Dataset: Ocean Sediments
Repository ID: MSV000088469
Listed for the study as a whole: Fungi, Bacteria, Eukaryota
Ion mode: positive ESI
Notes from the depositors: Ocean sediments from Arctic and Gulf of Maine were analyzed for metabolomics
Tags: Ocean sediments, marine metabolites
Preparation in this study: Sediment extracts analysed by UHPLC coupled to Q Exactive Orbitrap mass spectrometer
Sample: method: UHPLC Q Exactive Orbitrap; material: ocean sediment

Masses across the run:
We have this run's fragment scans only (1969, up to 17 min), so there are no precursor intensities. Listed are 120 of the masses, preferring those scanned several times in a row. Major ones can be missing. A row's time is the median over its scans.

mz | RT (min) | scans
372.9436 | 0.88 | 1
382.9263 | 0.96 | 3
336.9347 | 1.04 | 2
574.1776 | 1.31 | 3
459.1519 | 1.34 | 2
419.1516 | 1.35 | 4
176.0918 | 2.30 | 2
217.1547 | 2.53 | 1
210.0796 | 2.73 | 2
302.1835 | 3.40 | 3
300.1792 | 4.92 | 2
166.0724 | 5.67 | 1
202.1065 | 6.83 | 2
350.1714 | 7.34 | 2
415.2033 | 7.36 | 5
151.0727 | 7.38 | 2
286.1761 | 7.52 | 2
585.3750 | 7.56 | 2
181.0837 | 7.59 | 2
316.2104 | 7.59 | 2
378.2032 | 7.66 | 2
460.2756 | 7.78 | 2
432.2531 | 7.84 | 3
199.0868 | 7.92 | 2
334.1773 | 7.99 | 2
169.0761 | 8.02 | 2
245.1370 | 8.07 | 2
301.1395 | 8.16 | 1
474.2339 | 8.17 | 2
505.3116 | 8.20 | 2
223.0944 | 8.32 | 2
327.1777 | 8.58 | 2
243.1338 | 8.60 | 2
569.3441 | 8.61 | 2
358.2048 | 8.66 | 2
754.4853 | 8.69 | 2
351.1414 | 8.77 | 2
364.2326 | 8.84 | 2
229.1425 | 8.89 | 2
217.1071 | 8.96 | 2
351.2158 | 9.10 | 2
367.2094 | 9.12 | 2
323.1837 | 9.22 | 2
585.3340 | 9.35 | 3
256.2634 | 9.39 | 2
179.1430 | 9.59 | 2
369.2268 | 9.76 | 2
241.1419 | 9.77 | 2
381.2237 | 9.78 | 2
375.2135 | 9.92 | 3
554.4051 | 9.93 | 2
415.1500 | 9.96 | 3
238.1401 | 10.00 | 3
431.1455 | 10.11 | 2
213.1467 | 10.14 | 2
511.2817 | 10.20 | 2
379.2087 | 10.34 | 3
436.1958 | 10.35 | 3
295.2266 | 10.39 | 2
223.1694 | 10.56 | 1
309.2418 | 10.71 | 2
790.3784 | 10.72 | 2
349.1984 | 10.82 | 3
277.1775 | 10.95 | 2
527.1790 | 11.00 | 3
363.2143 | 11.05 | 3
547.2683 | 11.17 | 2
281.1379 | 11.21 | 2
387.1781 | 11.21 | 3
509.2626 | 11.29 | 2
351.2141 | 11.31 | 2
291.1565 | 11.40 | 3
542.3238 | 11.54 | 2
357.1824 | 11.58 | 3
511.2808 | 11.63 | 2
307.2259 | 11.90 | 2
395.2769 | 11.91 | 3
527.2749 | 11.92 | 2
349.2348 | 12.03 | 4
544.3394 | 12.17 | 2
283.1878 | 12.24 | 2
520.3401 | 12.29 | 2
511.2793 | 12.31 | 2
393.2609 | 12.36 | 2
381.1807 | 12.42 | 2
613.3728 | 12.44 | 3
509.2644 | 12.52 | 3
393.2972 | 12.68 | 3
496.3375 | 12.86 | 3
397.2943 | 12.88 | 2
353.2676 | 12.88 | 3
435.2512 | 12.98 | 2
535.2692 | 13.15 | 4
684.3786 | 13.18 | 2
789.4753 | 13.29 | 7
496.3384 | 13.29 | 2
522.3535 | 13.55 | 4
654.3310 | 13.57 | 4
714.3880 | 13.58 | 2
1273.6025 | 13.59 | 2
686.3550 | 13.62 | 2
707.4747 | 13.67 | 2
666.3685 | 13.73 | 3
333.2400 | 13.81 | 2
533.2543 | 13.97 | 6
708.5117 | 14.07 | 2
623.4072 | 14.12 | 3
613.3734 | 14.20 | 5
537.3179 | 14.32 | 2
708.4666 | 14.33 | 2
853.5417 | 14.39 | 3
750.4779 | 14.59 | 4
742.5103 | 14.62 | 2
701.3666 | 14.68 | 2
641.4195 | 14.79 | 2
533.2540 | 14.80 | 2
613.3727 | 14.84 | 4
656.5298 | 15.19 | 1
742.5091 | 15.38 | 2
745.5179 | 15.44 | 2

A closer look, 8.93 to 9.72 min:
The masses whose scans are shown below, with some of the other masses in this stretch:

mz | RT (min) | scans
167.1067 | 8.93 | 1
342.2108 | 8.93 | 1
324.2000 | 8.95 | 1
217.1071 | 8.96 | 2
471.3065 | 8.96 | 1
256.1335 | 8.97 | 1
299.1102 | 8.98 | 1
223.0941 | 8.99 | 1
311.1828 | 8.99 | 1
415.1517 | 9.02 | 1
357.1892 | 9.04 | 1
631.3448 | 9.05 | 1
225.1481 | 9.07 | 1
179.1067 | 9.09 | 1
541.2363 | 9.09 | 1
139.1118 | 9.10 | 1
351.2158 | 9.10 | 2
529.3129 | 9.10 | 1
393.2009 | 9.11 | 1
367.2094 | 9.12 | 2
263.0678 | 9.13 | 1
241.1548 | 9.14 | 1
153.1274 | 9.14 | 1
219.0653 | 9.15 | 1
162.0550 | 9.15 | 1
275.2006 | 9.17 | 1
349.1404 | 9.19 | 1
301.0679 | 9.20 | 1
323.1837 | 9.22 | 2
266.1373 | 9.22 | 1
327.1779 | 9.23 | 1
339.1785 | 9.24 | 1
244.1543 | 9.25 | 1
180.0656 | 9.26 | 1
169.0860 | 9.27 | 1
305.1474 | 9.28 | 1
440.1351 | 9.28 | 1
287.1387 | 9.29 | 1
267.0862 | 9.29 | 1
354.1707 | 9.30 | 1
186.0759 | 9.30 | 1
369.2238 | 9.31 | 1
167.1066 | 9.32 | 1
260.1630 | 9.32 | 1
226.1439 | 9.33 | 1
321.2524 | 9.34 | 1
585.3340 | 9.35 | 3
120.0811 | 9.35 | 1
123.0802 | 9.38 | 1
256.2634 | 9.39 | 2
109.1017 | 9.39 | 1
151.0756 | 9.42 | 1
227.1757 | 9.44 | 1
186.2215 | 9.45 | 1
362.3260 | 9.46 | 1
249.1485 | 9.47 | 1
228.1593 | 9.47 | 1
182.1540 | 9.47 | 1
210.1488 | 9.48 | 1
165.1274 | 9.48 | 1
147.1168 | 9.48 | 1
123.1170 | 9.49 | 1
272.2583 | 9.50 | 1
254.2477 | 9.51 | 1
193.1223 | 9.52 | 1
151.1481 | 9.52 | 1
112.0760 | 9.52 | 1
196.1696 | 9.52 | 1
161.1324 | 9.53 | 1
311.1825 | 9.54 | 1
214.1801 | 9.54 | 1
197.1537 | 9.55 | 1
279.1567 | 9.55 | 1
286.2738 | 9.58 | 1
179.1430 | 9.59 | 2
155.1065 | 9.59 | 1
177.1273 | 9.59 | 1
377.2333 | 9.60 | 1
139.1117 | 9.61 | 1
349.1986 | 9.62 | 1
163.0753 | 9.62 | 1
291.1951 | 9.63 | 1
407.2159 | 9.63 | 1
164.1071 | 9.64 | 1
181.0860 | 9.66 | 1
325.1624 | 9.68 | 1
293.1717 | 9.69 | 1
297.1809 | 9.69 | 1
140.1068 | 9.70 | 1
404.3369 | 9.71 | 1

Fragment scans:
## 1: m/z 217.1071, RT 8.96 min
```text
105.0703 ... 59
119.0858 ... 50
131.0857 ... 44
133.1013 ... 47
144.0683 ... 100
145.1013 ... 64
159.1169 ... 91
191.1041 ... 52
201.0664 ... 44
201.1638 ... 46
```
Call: Not annotated.

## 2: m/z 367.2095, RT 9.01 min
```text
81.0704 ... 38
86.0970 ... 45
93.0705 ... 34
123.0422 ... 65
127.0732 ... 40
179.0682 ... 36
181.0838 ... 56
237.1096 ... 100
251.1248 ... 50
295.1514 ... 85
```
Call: Fragments with one fitting formula: 93.0705 C7H9+, 86.0970 C5H12N+, 81.0704 C6H9+. Often a marker: 86.0970 (leucine or isoleucine immonium); isomers are possible.

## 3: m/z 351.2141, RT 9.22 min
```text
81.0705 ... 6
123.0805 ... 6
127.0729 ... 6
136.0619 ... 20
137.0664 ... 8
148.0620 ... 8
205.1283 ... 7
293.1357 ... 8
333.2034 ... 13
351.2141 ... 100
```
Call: Losses from the precursor: H2O to 333.2034. Tentative formulas, best first: C16H27N6O3+, score 0.80. The first would be C16H26N6O3 as [M+H]+. Under C16H27N6O3+: peaks explained: 333.2034 C16H25N6O2+, 293.1357 C12H17N6O3+, 148.0620 C6H6N5+, 136.0619 C5H6N5+, 123.0805 C8H11O+, 81.0705 C6H9+.

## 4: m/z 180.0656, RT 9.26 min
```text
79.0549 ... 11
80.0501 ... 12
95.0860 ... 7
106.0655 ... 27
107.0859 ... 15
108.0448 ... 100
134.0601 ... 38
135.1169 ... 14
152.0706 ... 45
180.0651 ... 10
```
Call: Ion formula C9H10NO3+; adduct and structure open.
Candidates, with the chance of each:
alapyridaine, CC(C(=O)[O-])[n+]1cc(O)ccc1CO as [M+H-H2O]+ (0.04)
2-[2-formyl-5-(hydroxymethyl)pyrrol-1-yl]propanoic acid, CC(C(=O)O)n1c(C=O)ccc1CO as [M+H-H2O]+ (in silico) (0.04)
CC1C(=O)OCc2ccc(C=O)n21 as [M+H]+ (0.03)
none of these (0.89)
Peak assignments:
79.0549 C6H7+
80.0501 C5H6N+
106.0655 C7H8N+ loss of C2H2O3
108.0448 C6H6NO+ loss of C3H4O2
134.0601 C8H8NO+ loss of CH2O2
152.0706 C8H10NO2+ loss of CO
180.0651 C9H10NO3+ (precursor)

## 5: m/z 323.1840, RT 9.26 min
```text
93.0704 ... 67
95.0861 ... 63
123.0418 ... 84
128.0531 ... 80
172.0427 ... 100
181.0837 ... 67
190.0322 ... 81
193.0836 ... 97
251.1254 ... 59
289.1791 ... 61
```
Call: Fragments with one fitting formula: 95.0861 C7H11+, 93.0704 C7H9+.

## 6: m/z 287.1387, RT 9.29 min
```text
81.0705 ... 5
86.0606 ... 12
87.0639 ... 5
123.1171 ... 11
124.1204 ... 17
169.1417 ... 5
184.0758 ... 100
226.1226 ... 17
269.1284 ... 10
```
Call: Level 4: C16H18N2O3 | [M+H]+.
Peak assignments:
81.0705 C6H9+
86.0606 C4H8NO+
123.1171 C9H15+
184.0758 C12H10NO+
226.1226 C15H16NO+ loss of CH3NO2
269.1284 C16H17N2O2+ loss of H2O

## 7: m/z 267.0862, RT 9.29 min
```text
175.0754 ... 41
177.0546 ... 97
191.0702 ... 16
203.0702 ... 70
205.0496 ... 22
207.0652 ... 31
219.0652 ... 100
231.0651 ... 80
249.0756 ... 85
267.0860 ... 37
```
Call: Ion formula C13H15O6+; adduct and structure open.
Peak assignments:
175.0754 C11H11O2+ loss of C2H4O4
177.0546 C10H9O3+ loss of C3H6O3
191.0702 C11H11O3+ loss of C2H4O3
203.0702 C12H11O3+ loss of CH2O2 + H2O
205.0496 C11H9O4+ loss of C2H6O2
207.0652 C11H11O4+ loss of C2H4O2
219.0652 C12H11O4+ loss of CH4O2
231.0651 C13H11O4+ loss of 2 H2O
249.0756 C13H13O5+ loss of H2O
267.0860 C13H15O6+ (precursor)

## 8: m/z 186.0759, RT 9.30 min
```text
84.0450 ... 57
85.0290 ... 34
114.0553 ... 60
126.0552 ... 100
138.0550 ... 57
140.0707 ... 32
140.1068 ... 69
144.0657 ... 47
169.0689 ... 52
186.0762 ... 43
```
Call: Ion formula C8H12NO4+; adduct and structure open.
Peak assignments:
84.0450 C4H6NO+
85.0290 C4H5O2+
114.0553 C5H8NO2+ loss of C3H4O2
126.0552 C6H8NO2+ loss of C2H4O2
138.0550 C7H8NO2+ loss of CH4O2
140.0707 C7H10NO2+ loss of CH2O2
144.0657 C6H10NO3+ loss of C2H2O
186.0762 C8H12NO4+ (precursor)

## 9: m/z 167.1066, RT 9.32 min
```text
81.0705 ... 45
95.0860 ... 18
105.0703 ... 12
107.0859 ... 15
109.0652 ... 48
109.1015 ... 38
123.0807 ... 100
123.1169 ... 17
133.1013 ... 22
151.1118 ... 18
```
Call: Likely formula C10H14O2 ([M+H]+, ion C10H15O2+).
Peak assignments:
81.0705 C6H9+ loss of C4H6O2
95.0860 C7H11+ loss of C3H4O2
105.0703 C8H9+ loss of C2H6O2
107.0859 C8H11+ loss of C2H4O2
109.0652 C7H9O+ loss of C3H6O
109.1015 C8H13+ loss of C2H2O2
123.0807 C8H11O+ loss of C2H4O
123.1169 C9H15+ loss of CO2

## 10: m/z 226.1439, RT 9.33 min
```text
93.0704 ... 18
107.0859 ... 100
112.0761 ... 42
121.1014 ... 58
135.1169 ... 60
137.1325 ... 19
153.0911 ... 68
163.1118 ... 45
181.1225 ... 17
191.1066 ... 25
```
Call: Likely formula C12H19NO3 ([M+H]+, ion C12H20NO3+).
Peak assignments:
93.0704 C7H9+
107.0859 C8H11+
112.0761 C6H10NO+
121.1014 C9H13+
135.1169 C10H15+ loss of C2H5NO3
137.1325 C10H17+ loss of C2H3NO3
153.0911 C9H13O2+ loss of C3H7NO
163.1118 C11H15O+ loss of CH5NO2
181.1225 C11H17O2+ loss of CH3NO
191.1066 C12H15O2+ loss of H2O + NH3

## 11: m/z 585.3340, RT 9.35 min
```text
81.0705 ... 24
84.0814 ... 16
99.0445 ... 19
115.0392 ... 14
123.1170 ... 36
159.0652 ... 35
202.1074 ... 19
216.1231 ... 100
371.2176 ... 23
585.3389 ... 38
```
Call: Fragments with one fitting formula: 123.1170 C9H15+, 115.0392 C5H7O3+, 99.0445 C5H7O2+, 84.0814 C5H10N+, 81.0705 C6H9+. Often a marker: 84.0814 (lysine or pipecolate immonium); isomers are possible.

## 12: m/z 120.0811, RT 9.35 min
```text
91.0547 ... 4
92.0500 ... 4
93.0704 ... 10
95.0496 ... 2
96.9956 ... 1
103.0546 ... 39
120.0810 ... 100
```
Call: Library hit: Phenylethanolamine; C8H11NO; [M+H-H2O]+; NCC(O)c1ccccc1. A positional isomer or stereoisomer could give the same spectrum.
Peak assignments:
91.0547 C7H7+ benzyl/tropylium
93.0704 C7H9+ loss of HCN
103.0546 C8H7+ loss of NH3
120.0810 C8H10N+ (precursor)

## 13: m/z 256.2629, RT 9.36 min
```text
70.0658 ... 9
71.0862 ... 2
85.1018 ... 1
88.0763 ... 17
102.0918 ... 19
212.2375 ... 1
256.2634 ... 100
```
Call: Tentatively 4-Dodecylmorpholine, CCCCCCCCCCCCN1CCOCC1 or a related isomer (C16H33NO, [M+H]+). Class: Organonitrogen compounds.
Peak assignments:
70.0658 C4H8N+
71.0862 C5H11+
88.0763 C4H10NO+
102.0918 C5H12NO+
212.2375 C14H30N+ loss of C2H4O
256.2634 C16H34NO+ (precursor)

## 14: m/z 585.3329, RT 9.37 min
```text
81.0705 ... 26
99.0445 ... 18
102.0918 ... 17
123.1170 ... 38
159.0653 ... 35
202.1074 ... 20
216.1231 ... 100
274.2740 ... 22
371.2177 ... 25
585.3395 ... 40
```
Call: Fragments with one fitting formula: 159.0653 C7H11O4+, 123.1170 C9H15+, 102.0918 C5H12NO+, 99.0445 C5H7O2+, 81.0705 C6H9+. Tentative formulas, best first: C36H45N2O5+, score 0.16.

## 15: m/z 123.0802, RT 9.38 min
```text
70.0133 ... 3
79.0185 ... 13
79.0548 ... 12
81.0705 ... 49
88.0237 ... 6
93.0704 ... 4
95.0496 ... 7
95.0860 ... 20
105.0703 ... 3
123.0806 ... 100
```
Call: Ion formula C8H11O+; adduct and structure open.
Peak assignments:
79.0185 C5H3O+ loss of C3H8
79.0548 C6H7+ loss of C2H4O
81.0705 C6H9+ loss of C2H2O
93.0704 C7H9+ loss of CH2O
95.0496 C6H7O+ loss of C2H4
95.0860 C7H11+ loss of CO
105.0703 C8H9+ loss of H2O
123.0806 C8H11O+ (precursor)

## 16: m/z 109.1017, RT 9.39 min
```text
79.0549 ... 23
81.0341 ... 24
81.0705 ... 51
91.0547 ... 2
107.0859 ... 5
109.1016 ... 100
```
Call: Ion formula C8H13+; adduct and structure open.
Peak assignments:
79.0549 C6H7+ loss of C2H6
81.0705 C6H9+ loss of C2H4
109.1016 C8H13+ (precursor)

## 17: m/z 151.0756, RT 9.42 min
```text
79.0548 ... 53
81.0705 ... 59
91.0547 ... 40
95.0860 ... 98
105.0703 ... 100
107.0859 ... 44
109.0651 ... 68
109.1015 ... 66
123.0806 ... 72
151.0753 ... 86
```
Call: Ion formula C9H11O2+; adduct and structure open.
Peak assignments:
79.0548 C6H7+ loss of C3H4O2
81.0705 C6H9+ loss of C3H2O2
91.0547 C7H7+ loss of C2H4O2
95.0860 C7H11+ loss of C2O2
105.0703 C8H9+ loss of CH2O2
107.0859 C8H11+ loss of CO2
109.0651 C7H9O+ loss of C2H2O
123.0806 C8H11O+ loss of CO
151.0753 C9H11O2+ (precursor)

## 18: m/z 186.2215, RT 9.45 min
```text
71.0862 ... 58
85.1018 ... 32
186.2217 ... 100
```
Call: Ion formula C12H28N+; adduct and structure open.
Peak assignments:
71.0862 C5H11+
85.1018 C6H13+
186.2217 C12H28N+ (precursor)

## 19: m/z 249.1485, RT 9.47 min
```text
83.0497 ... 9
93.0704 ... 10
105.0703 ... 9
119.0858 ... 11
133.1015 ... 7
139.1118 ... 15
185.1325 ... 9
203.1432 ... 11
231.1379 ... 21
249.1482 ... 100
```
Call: Likely formula C15H20O3 ([M+H]+, ion C15H21O3+).
Peak assignments:
83.0497 C5H7O+
93.0704 C7H9+
105.0703 C8H9+
119.0858 C9H11+
133.1015 C10H13+
139.1118 C9H15O+
185.1325 C14H17+ loss of CH2O2 + H2O
203.1432 C14H19O+ loss of CH2O2
231.1379 C15H19O2+ loss of H2O
249.1482 C15H21O3+ (precursor)

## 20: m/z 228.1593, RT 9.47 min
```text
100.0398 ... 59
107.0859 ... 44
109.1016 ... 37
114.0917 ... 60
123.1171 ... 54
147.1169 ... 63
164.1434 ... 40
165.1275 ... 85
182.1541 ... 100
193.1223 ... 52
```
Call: Ion formula C12H22NO3+; adduct and structure open.
Peak assignments:
100.0398 C4H6NO2+
107.0859 C8H11+
109.1016 C8H13+
114.0917 C6H12NO+
123.1171 C9H15+
147.1169 C11H15+
164.1434 C11H18N+ loss of CH2O2 + H2O
165.1275 C11H17O+ loss of CH5NO2
182.1541 C11H20NO+ loss of CH2O2
193.1223 C12H17O2+ loss of H2O + NH3

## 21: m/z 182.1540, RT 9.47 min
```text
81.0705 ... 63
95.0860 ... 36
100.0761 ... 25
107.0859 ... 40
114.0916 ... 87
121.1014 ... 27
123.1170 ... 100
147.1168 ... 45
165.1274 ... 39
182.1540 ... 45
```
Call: Ion formula C11H20NO+; adduct and structure open.
Peak assignments:
81.0705 C6H9+
95.0860 C7H11+ loss of C4H9NO
100.0761 C5H10NO+ loss of C6H10
107.0859 C8H11+ loss of C3H9NO
114.0916 C6H12NO+ loss of C5H8
121.1014 C9H13+ loss of C2H7NO
123.1170 C9H15+ loss of C2H5NO
147.1168 C11H15+ loss of H2O + NH3
165.1274 C11H17O+ loss of NH3
182.1540 C11H20NO+ (precursor)

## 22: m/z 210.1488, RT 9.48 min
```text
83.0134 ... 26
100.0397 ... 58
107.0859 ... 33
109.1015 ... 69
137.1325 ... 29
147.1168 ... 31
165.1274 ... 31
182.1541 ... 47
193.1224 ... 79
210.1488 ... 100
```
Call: Ion formula C12H20NO2+; adduct and structure open.
Peak assignments:
83.0134 C4H3O2+
100.0397 C4H6NO2+
107.0859 C8H11+
109.1015 C8H13+
137.1325 C10H17+ loss of C2H3NO2
147.1168 C11H15+ loss of CH5NO2
165.1274 C11H17O+ loss of CH3NO
182.1541 C11H20NO+ loss of CO
193.1224 C12H17O2+ loss of NH3
210.1488 C12H20NO2+ (precursor)

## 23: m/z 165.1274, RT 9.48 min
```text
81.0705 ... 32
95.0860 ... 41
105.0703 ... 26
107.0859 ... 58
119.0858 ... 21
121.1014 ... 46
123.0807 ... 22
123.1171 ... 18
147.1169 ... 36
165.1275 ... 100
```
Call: Ion formula C11H17O+; adduct and structure open.
Peak assignments:
81.0705 C6H9+ loss of C5H8O
95.0860 C7H11+ loss of C4H6O
105.0703 C8H9+ loss of C3H8O
107.0859 C8H11+ loss of C3H6O
119.0858 C9H11+ loss of C2H6O
121.1014 C9H13+ loss of C2H4O
123.0807 C8H11O+ loss of C3H6
123.1171 C9H15+ loss of C2H2O
147.1169 C11H15+ loss of H2O
165.1275 C11H17O+ (precursor)

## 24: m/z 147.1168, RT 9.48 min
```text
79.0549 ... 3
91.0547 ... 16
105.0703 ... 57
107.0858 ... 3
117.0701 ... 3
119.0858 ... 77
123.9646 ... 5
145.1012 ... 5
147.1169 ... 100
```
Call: Ion formula C11H15+; adduct and structure open.
Peak assignments:
91.0547 C7H7+ loss of C4H8
105.0703 C8H9+ loss of C3H6
117.0701 C9H9+ loss of C2H6
119.0858 C9H11+ loss of C2H4
147.1169 C11H15+ (precursor)

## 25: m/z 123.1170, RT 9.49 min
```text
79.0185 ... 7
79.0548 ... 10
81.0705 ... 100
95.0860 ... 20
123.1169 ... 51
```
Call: Ion formula C9H15+; adduct and structure open.
Peak assignments:
79.0548 C6H7+ loss of C3H8
81.0705 C6H9+ loss of C3H6
95.0860 C7H11+ loss of C2H4
123.1169 C9H15+ (precursor)

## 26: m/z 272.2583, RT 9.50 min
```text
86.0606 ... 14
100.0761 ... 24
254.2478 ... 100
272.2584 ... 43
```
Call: Likely formula C16H33NO2 ([M+H]+, ion C16H34NO2+).
Candidates for C16H33NO2 [M+H]+, with the chance of each:
CCCCCCCCCCCCN1CCOC(O)C1 (in silico) (0.11)
none of these (0.89)
Peak assignments:
86.0606 C4H8NO+
100.0761 C5H10NO+
254.2478 C16H32NO+ loss of H2O
272.2584 C16H34NO2+ (precursor)

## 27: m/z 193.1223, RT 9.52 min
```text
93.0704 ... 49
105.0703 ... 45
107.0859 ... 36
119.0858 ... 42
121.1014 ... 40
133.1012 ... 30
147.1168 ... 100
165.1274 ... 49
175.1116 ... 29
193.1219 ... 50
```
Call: Ion formula C12H17O2+; adduct and structure open.
Peak assignments:
93.0704 C7H9+
105.0703 C8H9+ loss of C4H8O2
107.0859 C8H11+ loss of C4H6O2
119.0858 C9H11+ loss of C3H6O2
121.1014 C9H13+ loss of C3H4O2
133.1012 C10H13+ loss of C2H4O2
147.1168 C11H15+ loss of CH2O2
165.1274 C11H17O+ loss of CO
175.1116 C12H15O+ loss of H2O
193.1219 C12H17O2+ (precursor)

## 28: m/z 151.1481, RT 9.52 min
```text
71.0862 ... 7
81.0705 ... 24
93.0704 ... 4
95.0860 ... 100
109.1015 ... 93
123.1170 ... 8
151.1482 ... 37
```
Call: Ion formula C11H19+; adduct and structure open.
Peak assignments:
71.0862 C5H11+ loss of C6H8
81.0705 C6H9+ loss of C5H10
95.0860 C7H11+ loss of C4H8
109.1015 C8H13+ loss of C3H6
123.1170 C9H15+ loss of C2H4
151.1482 C11H19+ (precursor)

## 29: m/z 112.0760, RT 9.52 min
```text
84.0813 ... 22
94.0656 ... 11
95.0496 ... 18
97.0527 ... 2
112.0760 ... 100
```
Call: Likely formula C6H9NO ([M+H]+, ion C6H10NO+).
Candidates for C6H9NO [M+H]+, with the chance of each:
5-Imino-2-methyl-1-cyclopenten-1-ol, CC1=C(O)C(=N)CC1 (0.07)
3-methyl-3,4-dihydro-1H-pyridin-2-one, CC1CC=CNC1=O (0.04)
3-amino-2-methylcyclopent-2-en-1-one, CC1=C(N)CCC1=O (0.03)
none of these (0.86)
Peak assignments:
84.0813 C5H10N+ loss of CO
94.0656 C6H8N+ loss of H2O
95.0496 C6H7O+ loss of NH3
112.0760 C6H10NO+ (precursor)

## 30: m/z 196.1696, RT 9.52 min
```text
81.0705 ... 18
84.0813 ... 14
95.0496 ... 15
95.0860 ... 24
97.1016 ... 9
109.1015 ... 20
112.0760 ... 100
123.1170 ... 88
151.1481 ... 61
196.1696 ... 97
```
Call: Ion formula C12H22NO+; adduct and structure open.
Peak assignments:
81.0705 C6H9+
84.0813 C5H10N+
95.0496 C6H7O+
95.0860 C7H11+
97.1016 C7H13+ loss of C5H9NO
109.1015 C8H13+ loss of C4H9NO
112.0760 C6H10NO+ loss of C6H12
123.1170 C9H15+ loss of C3H7NO
151.1481 C11H19+ loss of CH3NO
196.1696 C12H22NO+ (precursor)

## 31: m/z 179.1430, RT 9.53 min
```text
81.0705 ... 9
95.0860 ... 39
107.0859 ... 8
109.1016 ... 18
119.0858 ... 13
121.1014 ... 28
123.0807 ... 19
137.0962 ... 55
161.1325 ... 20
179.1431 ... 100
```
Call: Ion formula C12H19O+; adduct and structure open.
Peak assignments:
81.0705 C6H9+ loss of C6H10O
95.0860 C7H11+ loss of C5H8O
107.0859 C8H11+ loss of C4H8O
109.1016 C8H13+ loss of C4H6O
119.0858 C9H11+ loss of C3H8O
121.1014 C9H13+ loss of C3H6O
123.0807 C8H11O+ loss of C4H8
137.0962 C9H13O+ loss of C3H6
161.1325 C12H17+ loss of H2O
179.1431 C12H19O+ (precursor)

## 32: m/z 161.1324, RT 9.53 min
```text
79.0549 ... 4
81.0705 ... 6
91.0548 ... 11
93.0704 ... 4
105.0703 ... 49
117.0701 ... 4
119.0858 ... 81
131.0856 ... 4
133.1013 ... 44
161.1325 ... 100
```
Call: Ion formula C12H17+; adduct and structure open.
Peak assignments:
79.0549 C6H7+ loss of C6H10
81.0705 C6H9+ loss of C6H8
91.0548 C7H7+ loss of C5H10
93.0704 C7H9+ loss of C5H8
105.0703 C8H9+ loss of C4H8
117.0701 C9H9+ loss of C3H8
119.0858 C9H11+ loss of C3H6
131.0856 C10H11+ loss of C2H6
133.1013 C10H13+ loss of C2H4
161.1325 C12H17+ (precursor)

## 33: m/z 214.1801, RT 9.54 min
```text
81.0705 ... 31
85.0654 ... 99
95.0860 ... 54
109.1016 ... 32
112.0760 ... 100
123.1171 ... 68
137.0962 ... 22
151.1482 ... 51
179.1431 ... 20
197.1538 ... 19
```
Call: Ion formula C12H24NO2+; adduct and structure open.
Peak assignments:
81.0705 C6H9+
85.0654 C5H9O+
95.0860 C7H11+
109.1016 C8H13+
112.0760 C6H10NO+
123.1171 C9H15+ loss of C3H9NO2
137.0962 C9H13O+
151.1482 C11H19+ loss of CH5NO2
179.1431 C12H19O+ loss of H2O + NH3
197.1538 C12H21O2+ loss of NH3

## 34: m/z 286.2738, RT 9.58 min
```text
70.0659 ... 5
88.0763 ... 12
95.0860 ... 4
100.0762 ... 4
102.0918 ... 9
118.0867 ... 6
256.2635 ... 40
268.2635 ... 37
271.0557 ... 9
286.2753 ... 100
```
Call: Ion formula C17H36NO2+; adduct and structure open.
Peak assignments:
70.0659 C4H8N+
88.0763 C4H10NO+
95.0860 C7H11+
100.0762 C5H10NO+
102.0918 C5H12NO+
118.0867 C5H12NO2+
256.2635 C16H34NO+ loss of CH2O
268.2635 C17H34NO+ loss of H2O
286.2753 C17H36NO2+ (precursor)

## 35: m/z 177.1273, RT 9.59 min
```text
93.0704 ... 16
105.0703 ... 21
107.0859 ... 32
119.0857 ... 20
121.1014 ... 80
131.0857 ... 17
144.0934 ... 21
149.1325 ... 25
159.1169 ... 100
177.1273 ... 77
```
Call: Ion formula C12H17O+; adduct and structure open.
Peak assignments:
93.0704 C7H9+ loss of C5H8O
105.0703 C8H9+ loss of C4H8O
107.0859 C8H11+ loss of C4H6O
119.0857 C9H11+ loss of C3H6O
121.1014 C9H13+ loss of C3H4O
131.0857 C10H11+ loss of C2H6O
144.0934 C11H12+•
149.1325 C11H17+ loss of CO
159.1169 C12H15+ loss of H2O
177.1273 C12H17O+ (precursor)

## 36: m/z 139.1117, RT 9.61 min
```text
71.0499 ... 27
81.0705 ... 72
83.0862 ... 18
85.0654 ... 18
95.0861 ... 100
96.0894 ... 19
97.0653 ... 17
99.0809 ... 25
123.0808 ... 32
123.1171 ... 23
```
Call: Ion formula C9H15O+; adduct and structure open.
Peak assignments:
71.0499 C4H7O+ loss of C5H8
81.0705 C6H9+ loss of C3H6O
83.0862 C6H11+ loss of C3H4O
85.0654 C5H9O+ loss of C4H6
95.0861 C7H11+ loss of C2H4O
97.0653 C6H9O+ loss of C3H6
99.0809 C6H11O+ loss of C3H4
123.0808 C8H11O+ loss of CH4

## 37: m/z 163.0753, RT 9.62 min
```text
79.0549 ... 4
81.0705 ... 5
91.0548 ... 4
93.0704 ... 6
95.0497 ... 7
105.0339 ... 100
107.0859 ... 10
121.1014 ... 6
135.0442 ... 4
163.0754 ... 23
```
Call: Ion formula C10H11O2+; adduct and structure open.
Peak assignments:
79.0549 C6H7+ loss of C4H4O2
81.0705 C6H9+ loss of C4H2O2
93.0704 C7H9+ loss of C3H2O2
95.0497 C6H7O+ loss of C4H4O
105.0339 C7H5O+ loss of C3H6O
107.0859 C8H11+ loss of C2O2
163.0754 C10H11O2+ (precursor)

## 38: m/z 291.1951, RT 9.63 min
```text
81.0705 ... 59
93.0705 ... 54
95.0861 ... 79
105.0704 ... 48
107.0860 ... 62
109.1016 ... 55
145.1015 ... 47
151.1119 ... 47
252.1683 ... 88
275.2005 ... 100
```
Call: Fragments with one fitting formula: 151.1119 C10H15O+, 145.1015 C11H13+, 109.1016 C8H13+, 107.0860 C8H11+, 105.0704 C8H9+, 95.0861 C7H11+, 93.0705 C7H9+, 81.0705 C6H9+.

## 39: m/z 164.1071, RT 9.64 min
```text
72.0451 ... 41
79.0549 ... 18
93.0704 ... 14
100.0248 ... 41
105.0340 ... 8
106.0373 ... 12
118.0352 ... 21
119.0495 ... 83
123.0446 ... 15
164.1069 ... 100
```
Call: Likely formula C10H13NO ([M+H]+, ion C10H14NO+).
Peak assignments:
72.0451 C3H6NO+ loss of C7H8
79.0549 C6H7+ loss of C4H7NO
93.0704 C7H9+ loss of C3H5NO
105.0340 C7H5O+ loss of C3H9N
119.0495 C8H7O+ loss of C2H7N
164.1069 C10H14NO+ (precursor)

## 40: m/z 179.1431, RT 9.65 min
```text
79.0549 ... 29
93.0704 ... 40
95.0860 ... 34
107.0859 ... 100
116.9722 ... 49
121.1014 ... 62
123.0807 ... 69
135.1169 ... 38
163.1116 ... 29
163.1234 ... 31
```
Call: Ion formula C12H19O+; adduct and structure open.
Peak assignments:
79.0549 C6H7+
93.0704 C7H9+ loss of C5H10O
95.0860 C7H11+ loss of C5H8O
107.0859 C8H11+ loss of C4H8O
121.1014 C9H13+ loss of C3H6O
123.0807 C8H11O+ loss of C4H8
135.1169 C10H15+ loss of C2H4O
163.1116 C11H15O+ loss of CH4

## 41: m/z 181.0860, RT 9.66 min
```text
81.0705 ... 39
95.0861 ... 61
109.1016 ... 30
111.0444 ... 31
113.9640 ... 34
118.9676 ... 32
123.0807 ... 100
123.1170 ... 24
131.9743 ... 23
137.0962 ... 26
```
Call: Ion formula C10H13O3+; adduct and structure open.
Peak assignments:
81.0705 C6H9+
95.0861 C7H11+ loss of C3H2O3
109.1016 C8H13+ loss of C2O3
111.0444 C6H7O2+ loss of C4H6O
123.0807 C8H11O+ loss of C2H2O2
137.0962 C9H13O+ loss of CO2

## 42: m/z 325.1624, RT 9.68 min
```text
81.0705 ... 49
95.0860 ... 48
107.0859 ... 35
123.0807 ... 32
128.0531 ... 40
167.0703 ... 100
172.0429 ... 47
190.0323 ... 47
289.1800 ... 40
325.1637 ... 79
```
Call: Ion formula probably C15H26NaO6+. The call may need more than this one scan.
Peak assignments:
81.0705 C6H9+
95.0860 C7H11+
107.0859 C8H11+
123.0807 C8H11O+
167.0703 C9H11O3+
325.1637 C15H26NaO6+ (precursor)

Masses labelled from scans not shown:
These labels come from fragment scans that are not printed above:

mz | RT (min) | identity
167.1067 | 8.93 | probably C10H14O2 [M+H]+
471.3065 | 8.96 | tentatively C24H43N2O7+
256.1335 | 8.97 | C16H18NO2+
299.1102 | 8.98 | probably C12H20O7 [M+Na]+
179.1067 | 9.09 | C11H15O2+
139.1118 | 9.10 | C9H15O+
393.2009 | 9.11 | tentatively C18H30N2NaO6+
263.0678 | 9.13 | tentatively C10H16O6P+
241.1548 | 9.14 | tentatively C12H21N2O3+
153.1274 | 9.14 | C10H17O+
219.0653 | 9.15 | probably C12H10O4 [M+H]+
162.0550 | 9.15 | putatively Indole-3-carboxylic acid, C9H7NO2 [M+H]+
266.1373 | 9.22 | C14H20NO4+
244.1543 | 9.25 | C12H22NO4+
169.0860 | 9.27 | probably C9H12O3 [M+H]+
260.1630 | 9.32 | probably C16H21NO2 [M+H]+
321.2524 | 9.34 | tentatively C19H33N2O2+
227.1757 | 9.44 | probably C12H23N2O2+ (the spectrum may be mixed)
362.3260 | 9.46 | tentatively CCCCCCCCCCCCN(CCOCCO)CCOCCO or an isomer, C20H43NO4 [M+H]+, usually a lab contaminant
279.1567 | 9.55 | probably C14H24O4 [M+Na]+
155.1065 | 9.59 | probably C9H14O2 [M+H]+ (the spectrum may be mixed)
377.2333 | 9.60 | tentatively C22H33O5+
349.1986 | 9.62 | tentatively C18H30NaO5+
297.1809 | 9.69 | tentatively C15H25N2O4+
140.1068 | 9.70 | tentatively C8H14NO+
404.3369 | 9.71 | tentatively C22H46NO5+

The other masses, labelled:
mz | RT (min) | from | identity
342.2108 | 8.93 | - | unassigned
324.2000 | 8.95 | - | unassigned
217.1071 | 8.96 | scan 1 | unassigned
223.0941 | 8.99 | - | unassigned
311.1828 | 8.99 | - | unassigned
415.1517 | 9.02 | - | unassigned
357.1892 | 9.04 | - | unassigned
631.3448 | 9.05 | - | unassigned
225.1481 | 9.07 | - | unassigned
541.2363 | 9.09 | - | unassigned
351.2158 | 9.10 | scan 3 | unassigned
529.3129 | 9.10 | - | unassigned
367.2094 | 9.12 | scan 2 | unassigned
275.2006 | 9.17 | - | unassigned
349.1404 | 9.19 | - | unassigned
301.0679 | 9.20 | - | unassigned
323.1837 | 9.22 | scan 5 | unassigned
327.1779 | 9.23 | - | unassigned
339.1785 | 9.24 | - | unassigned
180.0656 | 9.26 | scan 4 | C9H10NO3+
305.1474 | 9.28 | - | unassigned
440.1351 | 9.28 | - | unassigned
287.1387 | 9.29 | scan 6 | probably C16H18N2O3 [M+H]+
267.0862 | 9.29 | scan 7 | C13H15O6+
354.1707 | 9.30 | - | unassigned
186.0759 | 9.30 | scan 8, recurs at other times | C8H12NO4+ (perhaps background, or a peak's tail)
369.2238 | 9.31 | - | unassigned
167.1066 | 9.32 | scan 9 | probably C10H14O2 [M+H]+
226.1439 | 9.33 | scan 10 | probably C12H19NO3 [M+H]+
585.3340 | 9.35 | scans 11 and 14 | unassigned
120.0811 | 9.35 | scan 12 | putatively Phenylethanolamine, C8H11NO [M+H-H2O]+
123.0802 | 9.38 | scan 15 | C8H11O+
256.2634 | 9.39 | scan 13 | tentatively 4-Dodecylmorpholine or an isomer, C16H33NO [M+H]+, usually a lab contaminant
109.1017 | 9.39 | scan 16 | C8H13+
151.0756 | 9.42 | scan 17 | C9H11O2+
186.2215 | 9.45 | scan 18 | C12H28N+
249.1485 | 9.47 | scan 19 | probably C15H20O3 [M+H]+
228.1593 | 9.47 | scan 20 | C12H22NO3+
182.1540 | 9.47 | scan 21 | C11H20NO+
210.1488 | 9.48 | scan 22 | C12H20NO2+
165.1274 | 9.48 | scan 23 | C11H17O+
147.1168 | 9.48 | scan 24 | C11H15+
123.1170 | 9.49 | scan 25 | C9H15+
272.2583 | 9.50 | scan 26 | probably C16H33NO2 [M+H]+
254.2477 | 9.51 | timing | probably [M+H-H2O]+ of the molecule that gives 272.2583 (C16H33NO2)
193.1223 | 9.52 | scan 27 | C12H17O2+
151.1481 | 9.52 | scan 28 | C11H19+
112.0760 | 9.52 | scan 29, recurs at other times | probably C6H9NO [M+H]+ (perhaps background, or a peak's tail)
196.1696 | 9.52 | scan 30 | C12H22NO+
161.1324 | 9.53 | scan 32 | C12H17+
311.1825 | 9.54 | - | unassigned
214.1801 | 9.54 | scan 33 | C12H24NO2+
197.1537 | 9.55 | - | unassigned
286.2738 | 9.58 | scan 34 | C17H36NO2+
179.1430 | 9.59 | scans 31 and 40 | C12H19O+
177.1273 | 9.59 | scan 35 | C12H17O+
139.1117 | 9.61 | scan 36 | C9H15O+
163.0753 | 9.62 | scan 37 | C10H11O2+
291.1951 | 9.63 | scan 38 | unassigned
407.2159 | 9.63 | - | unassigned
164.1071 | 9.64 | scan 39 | probably C10H13NO [M+H]+
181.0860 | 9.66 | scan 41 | C10H13O3+
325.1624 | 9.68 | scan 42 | tentatively C15H26NaO6+
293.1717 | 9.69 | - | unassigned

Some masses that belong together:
- At 9.50 min, 2 masses probably come from one molecule, C16H33NO2: 272.2583 [M+H]+ and 254.2477 [M+H-H2O]+.